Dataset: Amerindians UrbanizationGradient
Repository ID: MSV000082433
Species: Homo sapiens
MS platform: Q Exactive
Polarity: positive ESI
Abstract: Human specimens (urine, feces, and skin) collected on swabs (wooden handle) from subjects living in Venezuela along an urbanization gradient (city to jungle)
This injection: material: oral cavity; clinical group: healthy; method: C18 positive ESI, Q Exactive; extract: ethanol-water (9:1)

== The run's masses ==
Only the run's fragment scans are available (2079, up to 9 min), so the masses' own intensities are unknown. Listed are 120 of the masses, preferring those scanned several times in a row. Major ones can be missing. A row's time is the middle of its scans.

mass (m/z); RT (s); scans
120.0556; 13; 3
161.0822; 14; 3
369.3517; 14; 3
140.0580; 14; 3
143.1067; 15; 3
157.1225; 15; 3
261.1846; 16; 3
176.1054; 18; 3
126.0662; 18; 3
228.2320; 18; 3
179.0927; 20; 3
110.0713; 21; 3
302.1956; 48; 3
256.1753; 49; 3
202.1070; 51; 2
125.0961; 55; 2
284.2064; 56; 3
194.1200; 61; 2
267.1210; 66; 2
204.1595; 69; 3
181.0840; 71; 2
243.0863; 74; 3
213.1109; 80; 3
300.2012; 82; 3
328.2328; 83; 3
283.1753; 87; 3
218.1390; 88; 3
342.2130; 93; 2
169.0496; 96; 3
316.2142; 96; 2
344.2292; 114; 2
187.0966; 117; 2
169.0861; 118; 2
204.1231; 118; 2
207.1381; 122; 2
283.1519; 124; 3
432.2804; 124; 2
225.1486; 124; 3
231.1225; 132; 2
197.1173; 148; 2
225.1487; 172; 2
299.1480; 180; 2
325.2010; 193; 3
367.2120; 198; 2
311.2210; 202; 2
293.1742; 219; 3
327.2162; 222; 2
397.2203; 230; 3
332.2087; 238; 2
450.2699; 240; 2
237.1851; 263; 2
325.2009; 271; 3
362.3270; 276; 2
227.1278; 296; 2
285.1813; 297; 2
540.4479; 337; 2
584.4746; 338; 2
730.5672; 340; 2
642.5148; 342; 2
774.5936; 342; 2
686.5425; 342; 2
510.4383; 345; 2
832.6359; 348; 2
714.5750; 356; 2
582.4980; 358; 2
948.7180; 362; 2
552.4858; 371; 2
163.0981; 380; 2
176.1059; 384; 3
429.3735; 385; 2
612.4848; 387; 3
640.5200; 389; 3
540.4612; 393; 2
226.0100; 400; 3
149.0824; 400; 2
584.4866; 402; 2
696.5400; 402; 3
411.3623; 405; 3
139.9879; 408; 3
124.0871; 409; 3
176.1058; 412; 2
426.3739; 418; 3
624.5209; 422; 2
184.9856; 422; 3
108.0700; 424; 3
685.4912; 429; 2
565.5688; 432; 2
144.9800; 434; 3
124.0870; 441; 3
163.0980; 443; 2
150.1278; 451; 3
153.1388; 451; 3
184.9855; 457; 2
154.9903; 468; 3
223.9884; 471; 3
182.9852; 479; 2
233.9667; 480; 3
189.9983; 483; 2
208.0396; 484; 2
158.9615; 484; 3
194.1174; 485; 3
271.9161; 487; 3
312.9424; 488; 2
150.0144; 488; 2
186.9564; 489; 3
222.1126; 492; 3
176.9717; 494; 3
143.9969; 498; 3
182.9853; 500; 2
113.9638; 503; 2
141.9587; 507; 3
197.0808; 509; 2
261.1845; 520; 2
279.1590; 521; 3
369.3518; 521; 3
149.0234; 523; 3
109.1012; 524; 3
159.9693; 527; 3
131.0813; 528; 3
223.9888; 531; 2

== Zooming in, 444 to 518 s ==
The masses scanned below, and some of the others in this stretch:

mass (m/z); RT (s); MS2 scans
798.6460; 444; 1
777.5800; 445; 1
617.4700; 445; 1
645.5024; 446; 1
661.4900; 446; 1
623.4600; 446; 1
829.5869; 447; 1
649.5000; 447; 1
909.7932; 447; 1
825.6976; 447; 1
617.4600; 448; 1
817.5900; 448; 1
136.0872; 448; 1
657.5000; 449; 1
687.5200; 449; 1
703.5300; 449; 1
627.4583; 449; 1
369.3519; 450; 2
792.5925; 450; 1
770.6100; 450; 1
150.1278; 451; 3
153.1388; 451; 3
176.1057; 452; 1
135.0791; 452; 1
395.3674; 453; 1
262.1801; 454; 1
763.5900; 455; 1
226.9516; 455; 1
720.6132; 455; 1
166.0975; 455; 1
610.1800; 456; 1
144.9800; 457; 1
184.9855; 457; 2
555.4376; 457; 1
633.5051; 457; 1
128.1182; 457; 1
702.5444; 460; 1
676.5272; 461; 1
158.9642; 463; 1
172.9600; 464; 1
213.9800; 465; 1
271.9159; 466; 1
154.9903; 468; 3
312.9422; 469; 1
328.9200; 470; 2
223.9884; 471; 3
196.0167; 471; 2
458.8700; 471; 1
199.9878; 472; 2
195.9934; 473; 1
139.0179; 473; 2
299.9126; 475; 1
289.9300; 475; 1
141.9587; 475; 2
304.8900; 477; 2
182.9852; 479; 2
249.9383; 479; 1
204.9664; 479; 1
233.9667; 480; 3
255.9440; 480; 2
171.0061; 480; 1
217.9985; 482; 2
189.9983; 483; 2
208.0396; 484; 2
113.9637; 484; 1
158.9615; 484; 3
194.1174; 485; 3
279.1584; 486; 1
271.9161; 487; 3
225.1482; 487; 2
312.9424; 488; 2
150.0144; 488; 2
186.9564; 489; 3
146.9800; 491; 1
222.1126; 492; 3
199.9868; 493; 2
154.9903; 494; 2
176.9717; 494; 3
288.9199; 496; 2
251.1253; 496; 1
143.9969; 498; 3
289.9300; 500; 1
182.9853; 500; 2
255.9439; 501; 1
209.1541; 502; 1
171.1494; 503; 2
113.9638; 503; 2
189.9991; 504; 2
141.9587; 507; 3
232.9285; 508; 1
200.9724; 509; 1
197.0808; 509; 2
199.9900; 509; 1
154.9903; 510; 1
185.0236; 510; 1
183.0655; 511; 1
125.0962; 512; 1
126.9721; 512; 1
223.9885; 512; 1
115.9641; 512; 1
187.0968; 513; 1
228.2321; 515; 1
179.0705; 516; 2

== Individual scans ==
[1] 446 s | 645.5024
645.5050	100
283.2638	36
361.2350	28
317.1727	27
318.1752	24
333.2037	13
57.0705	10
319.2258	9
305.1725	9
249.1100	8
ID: Small ions: 57.0705 C4H9+.

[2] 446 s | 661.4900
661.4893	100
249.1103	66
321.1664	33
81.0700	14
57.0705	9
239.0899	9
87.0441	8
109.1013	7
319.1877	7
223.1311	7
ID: Small ions: 109.1013 C8H13+, 87.0441 C4H7O2+, 81.0700 C6H9+, 57.0705 C4H9+.

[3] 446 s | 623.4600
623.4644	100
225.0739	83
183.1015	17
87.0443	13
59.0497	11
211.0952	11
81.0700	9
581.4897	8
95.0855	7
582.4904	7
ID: Small ions: 95.0855 C7H11+, 87.0443 C4H7O2+, 81.0700 C6H9+, 59.0497 C3H7O+.

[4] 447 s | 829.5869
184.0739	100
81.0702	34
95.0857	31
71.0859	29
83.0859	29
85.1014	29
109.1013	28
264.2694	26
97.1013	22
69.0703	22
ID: Small ions: 109.1013 C8H13+, 97.1013 C7H13+, 95.0857 C7H11+, 85.1014 C6H13+, 83.0859 C6H11+, 81.0702 C6H9+, 71.0859 C5H11+, 69.0703 C5H9+.

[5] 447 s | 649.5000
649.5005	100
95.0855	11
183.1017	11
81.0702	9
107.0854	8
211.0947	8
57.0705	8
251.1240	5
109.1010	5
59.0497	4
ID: Small ions: 109.1010 C8H13+, 107.0854 C8H11+, 95.0855 C7H11+, 81.0702 C6H9+, 59.0497 C3H7O+, 57.0705 C4H9+.

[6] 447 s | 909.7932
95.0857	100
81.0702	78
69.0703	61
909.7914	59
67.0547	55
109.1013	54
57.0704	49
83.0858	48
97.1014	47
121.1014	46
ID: C57H106NaO6+; most likely C57H106O6 as [M+Na]+. No structure assigned. Confidence 0.81. Likely class: Glycerolipids. A better scan would help confirm this.
Assigned peaks:
m/z 57.0704 C4H9+
m/z 67.0547 C5H7+
m/z 69.0703 C5H9+
m/z 81.0702 C6H9+
m/z 83.0858 C6H11+
m/z 95.0857 C7H11+
m/z 97.1014 C7H13+
m/z 109.1013 C8H13+
m/z 909.7914 C57H106NaO6+ precursor

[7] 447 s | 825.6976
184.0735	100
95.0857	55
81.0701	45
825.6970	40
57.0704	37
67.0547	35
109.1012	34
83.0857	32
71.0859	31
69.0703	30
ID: Small ions: 109.1012 C8H13+, 95.0857 C7H11+, 83.0857 C6H11+, 81.0701 C6H9+, 71.0859 C5H11+, 69.0703 C5H9+, 67.0547 C5H7+, 57.0704 C4H9+.

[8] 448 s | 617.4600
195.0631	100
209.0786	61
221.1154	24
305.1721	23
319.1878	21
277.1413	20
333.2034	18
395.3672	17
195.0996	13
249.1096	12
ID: Not annotated.

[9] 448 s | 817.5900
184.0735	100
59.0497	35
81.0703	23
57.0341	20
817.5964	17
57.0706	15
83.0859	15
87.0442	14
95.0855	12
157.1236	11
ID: Small ions: 95.0855 C7H11+, 87.0442 C4H7O2+, 83.0859 C6H11+, 81.0703 C6H9+, 59.0497 C3H7O+, 57.0706 C4H9+, 57.0341 C3H5O+.

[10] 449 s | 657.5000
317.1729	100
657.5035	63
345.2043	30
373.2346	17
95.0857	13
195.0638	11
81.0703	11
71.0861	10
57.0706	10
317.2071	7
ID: Small ions: 95.0857 C7H11+, 81.0703 C6H9+, 71.0861 C5H11+, 57.0706 C4H9+.

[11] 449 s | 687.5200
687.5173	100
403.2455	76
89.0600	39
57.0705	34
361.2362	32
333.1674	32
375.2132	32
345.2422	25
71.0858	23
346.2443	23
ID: Small ions: 89.0600 C4H9O2+, 71.0858 C5H11+, 57.0705 C4H9+.

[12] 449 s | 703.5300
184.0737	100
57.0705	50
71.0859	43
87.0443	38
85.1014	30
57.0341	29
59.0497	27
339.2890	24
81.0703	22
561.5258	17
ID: Small ions: 87.0443 C4H7O2+, 85.1014 C6H13+, 81.0703 C6H9+, 71.0859 C5H11+, 59.0497 C3H7O+, 57.0705 C4H9+, 57.0341 C3H5O+.

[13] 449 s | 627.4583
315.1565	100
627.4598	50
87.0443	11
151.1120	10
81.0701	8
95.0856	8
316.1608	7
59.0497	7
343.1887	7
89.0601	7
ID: Small ions: 95.0856 C7H11+, 89.0601 C4H9O2+, 87.0443 C4H7O2+, 81.0701 C6H9+, 59.0497 C3H7O+. Formula candidates: C34H63N2O8+, score 0.20.

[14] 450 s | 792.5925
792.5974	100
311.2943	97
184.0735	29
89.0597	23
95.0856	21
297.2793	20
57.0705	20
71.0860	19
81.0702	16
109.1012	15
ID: Small ions: 109.1012 C8H13+, 95.0856 C7H11+, 89.0597 C4H9O2+, 81.0702 C6H9+, 71.0860 C5H11+, 57.0705 C4H9+.

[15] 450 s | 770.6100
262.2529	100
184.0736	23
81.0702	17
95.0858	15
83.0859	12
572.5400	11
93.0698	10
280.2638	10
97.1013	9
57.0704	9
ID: C44H84NO9+; most likely C44H83NO9 as [M+H]+. No structure assigned. A better scan would help confirm this. Confidence 0.75.
Assigned peaks:
m/z 57.0704 C4H9+
m/z 81.0702 C6H9+
m/z 83.0859 C6H11+
m/z 93.0698 C7H9+
m/z 95.0858 C7H11+
m/z 97.1013 C7H13+
m/z 262.2529 C18H32N+
m/z 280.2638 C18H34NO+
m/z 572.5400 C38H70NO2+

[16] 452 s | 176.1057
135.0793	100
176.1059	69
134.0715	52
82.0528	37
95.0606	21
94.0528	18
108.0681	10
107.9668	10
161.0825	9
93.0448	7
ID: Best ion formula, uncertain: C11H14NO+. The call may need more than this one scan.

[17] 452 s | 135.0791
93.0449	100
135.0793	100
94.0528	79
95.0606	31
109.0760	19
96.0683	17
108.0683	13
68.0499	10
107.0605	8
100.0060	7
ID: Losses from the precursor: HCN to 108.0683. Small ions: 107.0605 C6H7N2+, 95.0606 C5H7N2+, 93.0449 C5H5N2+, 68.0499 C4H6N+.

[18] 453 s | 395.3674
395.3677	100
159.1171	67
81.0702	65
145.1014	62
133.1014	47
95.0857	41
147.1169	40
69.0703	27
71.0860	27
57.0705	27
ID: C29H47+; most likely C29H50O2 as [M+H-2H2O]+. No structure assigned. Confidence 0.86. Likely class: Steroids and steroid derivatives.
Assigned peaks:
m/z 57.0705 C4H9+
m/z 69.0703 C5H9+
m/z 71.0860 C5H11+
m/z 81.0702 C6H9+
m/z 95.0857 C7H11+
m/z 133.1014 C10H13+
m/z 145.1014 C11H13+
m/z 147.1169 C11H15+
m/z 159.1171 C12H15+
m/z 395.3677 C29H47+ precursor

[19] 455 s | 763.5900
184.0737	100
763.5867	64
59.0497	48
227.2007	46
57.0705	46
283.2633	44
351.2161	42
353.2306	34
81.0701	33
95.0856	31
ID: Small ions: 95.0856 C7H11+, 81.0701 C6H9+, 59.0497 C3H7O+, 57.0705 C4H9+.

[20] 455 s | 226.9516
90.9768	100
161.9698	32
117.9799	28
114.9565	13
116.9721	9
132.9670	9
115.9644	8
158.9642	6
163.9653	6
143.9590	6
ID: Likely salt cluster ion. Confidence 0.80.

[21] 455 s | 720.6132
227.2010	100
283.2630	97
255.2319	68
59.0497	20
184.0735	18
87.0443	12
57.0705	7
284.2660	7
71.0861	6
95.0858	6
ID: Formula candidates: C44H82NO6+, score 0.69. If right, neutral C44H78O6, [M+NH4]+. Under C44H82NO6+: fragment formulas: 283.2630 C18H35O2+, 255.2319 C16H31O2+, 227.2010 C14H27O2+, 95.0858 C7H11+, 87.0443 C4H7O2+, 71.0861 C5H11+, 59.0497 C3H7O+, 57.0705 C4H9+.

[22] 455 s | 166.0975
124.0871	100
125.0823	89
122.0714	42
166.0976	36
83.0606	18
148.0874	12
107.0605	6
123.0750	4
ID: C8H12N3O+; most likely C8H11N3O as [M+H]+. No structure assigned. Confidence 0.88.
Ranked candidates for C8H11N3O [M+H]+:
N-[(2-methylpyrimidin-4-yl)methyl]acetamide, CC(=O)NCc1ccnc(C)n1 5%
CC(=O)Cc1cnc(C)nc1N (in silico) 5%
Cc1ncc(CCC=O)c(N)n1 (in silico) 3%
other 87%
Assigned peaks:
m/z 83.0606 C4H7N2+
m/z 107.0605 C6H7N2+
m/z 122.0714 C6H8N3+
m/z 124.0871 C6H10N3+
m/z 148.0874 C8H10N3+
m/z 166.0976 C8H12N3O+ precursor

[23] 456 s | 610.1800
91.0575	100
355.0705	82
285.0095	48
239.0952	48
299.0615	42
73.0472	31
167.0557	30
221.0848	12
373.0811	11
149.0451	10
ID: Likely siloxane background ion. Confidence 0.95.

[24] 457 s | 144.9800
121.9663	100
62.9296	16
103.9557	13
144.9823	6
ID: Likely inorganic or metal-containing ion. A better scan would help confirm this. Confidence 0.66.

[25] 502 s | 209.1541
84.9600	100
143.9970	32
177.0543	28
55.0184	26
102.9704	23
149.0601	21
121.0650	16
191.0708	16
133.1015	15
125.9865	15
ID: C13H21O2+; most likely C13H20O2 as [M+H]+. No structure assigned. Much of the strong signal is not assigned to this ion.

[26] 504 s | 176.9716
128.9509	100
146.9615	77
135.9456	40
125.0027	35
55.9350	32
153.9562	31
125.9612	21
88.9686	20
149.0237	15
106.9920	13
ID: Likely inorganic or metal-containing ion. Confidence 0.80.

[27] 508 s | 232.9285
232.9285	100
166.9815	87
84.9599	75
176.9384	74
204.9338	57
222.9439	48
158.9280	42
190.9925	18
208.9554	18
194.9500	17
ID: Likely inorganic or metal-containing ion. Confidence 0.80.

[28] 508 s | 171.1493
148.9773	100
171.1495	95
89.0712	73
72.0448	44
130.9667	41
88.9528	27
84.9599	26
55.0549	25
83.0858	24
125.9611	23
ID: Best ion formula, uncertain: C9H19N2O+.

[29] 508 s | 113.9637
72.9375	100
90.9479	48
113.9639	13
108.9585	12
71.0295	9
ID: Likely iron adduct ion: FeC2H4NO+. Confidence 0.97.

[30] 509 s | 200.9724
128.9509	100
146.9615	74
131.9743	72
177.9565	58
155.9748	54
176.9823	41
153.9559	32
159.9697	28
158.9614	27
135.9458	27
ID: Likely iron adduct ion: FeC5H7NO4+. A better scan would help confirm this. Confidence 0.95.

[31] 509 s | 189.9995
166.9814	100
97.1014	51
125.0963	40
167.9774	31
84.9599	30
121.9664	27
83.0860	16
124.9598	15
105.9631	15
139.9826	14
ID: No confident match or formula.

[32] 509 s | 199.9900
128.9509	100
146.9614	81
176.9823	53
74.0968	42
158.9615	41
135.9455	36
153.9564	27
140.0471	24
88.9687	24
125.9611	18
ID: Likely inorganic or metal-containing ion. Confidence 0.80.

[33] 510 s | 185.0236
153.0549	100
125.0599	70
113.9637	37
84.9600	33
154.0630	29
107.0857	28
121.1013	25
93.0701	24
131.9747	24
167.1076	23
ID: Likely calcium adduct ion: CaC6H8N3Na+. A better scan would help confirm this. Confidence 0.72.

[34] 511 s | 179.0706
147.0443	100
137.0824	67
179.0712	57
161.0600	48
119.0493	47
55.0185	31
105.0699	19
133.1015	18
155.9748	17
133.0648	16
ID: Likely Coniferyl aldehyde, COc1cc(C=CC=O)ccc1O or a close isomer (C10H10O3, [M+H]+). Confidence 0.80.
Ranked candidates for C10H10O3 [M+H]+:
Coniferyl aldehyde, COc1cc(C=CC=O)ccc1O 45%
3-(3-hydroxy-4-methoxyphenyl)prop-2-enal, COc1ccc(C=CC=O)cc1O 7%
other 48%
Assigned peaks:
m/z 55.0185 C3H3O+
m/z 105.0699 C8H9+
m/z 119.0493 C8H7O+
m/z 133.0648 C9H9O+
m/z 147.0443 C9H7O2+
m/z 161.0600 C10H9O2+
m/z 179.0712 C10H11O3+ precursor

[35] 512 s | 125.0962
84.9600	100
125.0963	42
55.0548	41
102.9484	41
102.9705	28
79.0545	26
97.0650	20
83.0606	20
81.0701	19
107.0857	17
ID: C8H13O+; most likely C8H12O as [M+H]+. No structure assigned.

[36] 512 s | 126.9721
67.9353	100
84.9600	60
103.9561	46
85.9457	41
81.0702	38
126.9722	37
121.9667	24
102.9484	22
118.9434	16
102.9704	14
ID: Likely chromium adduct ion: CrC2H5NO2+. Confidence 0.77.

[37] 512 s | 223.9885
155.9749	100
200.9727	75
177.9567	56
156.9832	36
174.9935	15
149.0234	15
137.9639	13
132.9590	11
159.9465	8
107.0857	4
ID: Likely inorganic or metal-containing ion. Confidence 0.80.

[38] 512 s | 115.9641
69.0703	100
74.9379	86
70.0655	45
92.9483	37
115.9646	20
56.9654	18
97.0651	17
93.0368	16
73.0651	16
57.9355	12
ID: Unassigned.

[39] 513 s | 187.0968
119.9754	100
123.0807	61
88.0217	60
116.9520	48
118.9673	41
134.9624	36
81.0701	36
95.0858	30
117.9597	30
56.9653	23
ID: C9H15O4+; most likely C9H14O4 as [M+H]+. No structure assigned. Much of the strong signal is not assigned to this ion.

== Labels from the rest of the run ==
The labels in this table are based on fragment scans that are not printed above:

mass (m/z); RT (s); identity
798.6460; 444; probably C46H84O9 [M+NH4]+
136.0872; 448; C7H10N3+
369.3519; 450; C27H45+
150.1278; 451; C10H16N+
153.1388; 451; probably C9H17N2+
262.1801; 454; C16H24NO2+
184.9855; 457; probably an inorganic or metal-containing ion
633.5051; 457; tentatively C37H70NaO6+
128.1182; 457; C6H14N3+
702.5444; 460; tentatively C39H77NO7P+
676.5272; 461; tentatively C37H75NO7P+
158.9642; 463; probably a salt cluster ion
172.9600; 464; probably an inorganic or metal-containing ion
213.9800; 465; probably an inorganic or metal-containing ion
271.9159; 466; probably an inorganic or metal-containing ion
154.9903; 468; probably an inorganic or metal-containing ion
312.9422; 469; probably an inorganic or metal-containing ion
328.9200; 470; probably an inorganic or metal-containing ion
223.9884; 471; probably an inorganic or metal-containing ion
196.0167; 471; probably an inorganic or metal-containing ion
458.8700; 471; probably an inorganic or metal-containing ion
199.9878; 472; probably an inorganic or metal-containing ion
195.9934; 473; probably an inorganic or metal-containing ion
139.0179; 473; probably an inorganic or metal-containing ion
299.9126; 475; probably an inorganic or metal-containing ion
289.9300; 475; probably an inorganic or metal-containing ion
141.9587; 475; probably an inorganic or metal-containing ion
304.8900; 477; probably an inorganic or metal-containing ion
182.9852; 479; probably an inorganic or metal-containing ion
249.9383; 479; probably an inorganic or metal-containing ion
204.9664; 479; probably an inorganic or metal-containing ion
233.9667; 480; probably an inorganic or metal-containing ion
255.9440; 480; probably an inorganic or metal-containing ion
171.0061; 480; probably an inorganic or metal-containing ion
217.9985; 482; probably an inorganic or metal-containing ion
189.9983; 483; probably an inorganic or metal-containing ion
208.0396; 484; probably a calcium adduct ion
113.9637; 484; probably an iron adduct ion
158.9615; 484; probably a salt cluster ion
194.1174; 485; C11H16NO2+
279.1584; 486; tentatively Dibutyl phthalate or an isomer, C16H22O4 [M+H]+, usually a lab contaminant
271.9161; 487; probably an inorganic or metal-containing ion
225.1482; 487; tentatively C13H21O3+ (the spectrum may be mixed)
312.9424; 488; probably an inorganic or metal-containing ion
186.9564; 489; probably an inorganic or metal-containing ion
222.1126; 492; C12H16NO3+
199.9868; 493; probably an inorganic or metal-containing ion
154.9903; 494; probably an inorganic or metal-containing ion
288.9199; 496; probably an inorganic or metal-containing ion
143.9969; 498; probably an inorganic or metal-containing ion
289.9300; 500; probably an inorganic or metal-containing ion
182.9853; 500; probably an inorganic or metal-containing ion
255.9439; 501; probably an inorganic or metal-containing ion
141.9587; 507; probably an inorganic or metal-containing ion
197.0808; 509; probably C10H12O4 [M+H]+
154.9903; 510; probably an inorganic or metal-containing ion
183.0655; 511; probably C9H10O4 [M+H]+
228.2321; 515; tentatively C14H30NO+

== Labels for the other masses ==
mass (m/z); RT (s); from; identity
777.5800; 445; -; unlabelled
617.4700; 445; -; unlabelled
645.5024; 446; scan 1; unlabelled
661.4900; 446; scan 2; unlabelled
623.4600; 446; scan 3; unlabelled
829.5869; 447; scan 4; unlabelled
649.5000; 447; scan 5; unlabelled
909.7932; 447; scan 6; probably C57H106O6 [M+Na]+
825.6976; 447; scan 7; unlabelled
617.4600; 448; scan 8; unlabelled
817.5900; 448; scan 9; unlabelled
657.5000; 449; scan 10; unlabelled
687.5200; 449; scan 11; unlabelled
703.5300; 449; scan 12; unlabelled
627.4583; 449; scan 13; unlabelled
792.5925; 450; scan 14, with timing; probably [M+Na]+ of the molecule that gives 770.6100 (C44H83NO9)
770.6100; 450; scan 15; probably C44H83NO9 [M+H]+
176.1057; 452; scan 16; tentatively C11H14NO+
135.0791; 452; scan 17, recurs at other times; unlabelled (perhaps background, or a peak's tail)
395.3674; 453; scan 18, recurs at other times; probably C29H50O2 [M+H-2H2O]+ (perhaps background, or a peak's tail)
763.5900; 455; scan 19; unlabelled
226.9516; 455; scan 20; probably a salt cluster ion
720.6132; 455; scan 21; unlabelled
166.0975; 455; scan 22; probably C8H11N3O [M+H]+
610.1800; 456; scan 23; probably a siloxane background ion
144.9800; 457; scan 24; probably an inorganic or metal-containing ion
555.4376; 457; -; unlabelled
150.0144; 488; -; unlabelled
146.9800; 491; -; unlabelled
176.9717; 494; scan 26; probably an inorganic or metal-containing ion
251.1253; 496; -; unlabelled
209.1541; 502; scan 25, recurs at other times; probably C13H20O2 [M+H]+ (the spectrum may be mixed) (perhaps background, or a peak's tail)
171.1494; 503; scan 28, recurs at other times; tentatively C9H19N2O+ (perhaps background, or a peak's tail)
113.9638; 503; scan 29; probably an iron adduct ion
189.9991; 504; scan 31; unlabelled
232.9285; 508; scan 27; probably an inorganic or metal-containing ion
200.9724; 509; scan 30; probably an iron adduct ion
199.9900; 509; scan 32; probably an inorganic or metal-containing ion
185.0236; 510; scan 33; probably a calcium adduct ion
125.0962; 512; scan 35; probably C8H12O [M+H]+
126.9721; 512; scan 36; probably a chromium adduct ion
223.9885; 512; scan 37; probably an inorganic or metal-containing ion
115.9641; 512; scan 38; unlabelled
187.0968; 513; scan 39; probably C9H14O4 [M+H]+ (the spectrum may be mixed)
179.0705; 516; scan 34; likely Coniferyl aldehyde or an isomer, C10H10O3 [M+H]+

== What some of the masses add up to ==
- At 450 s, 2 masses probably come from one molecule, C44H83NO9: 770.6100 [M+H]+ and 792.5925 [M+Na]+.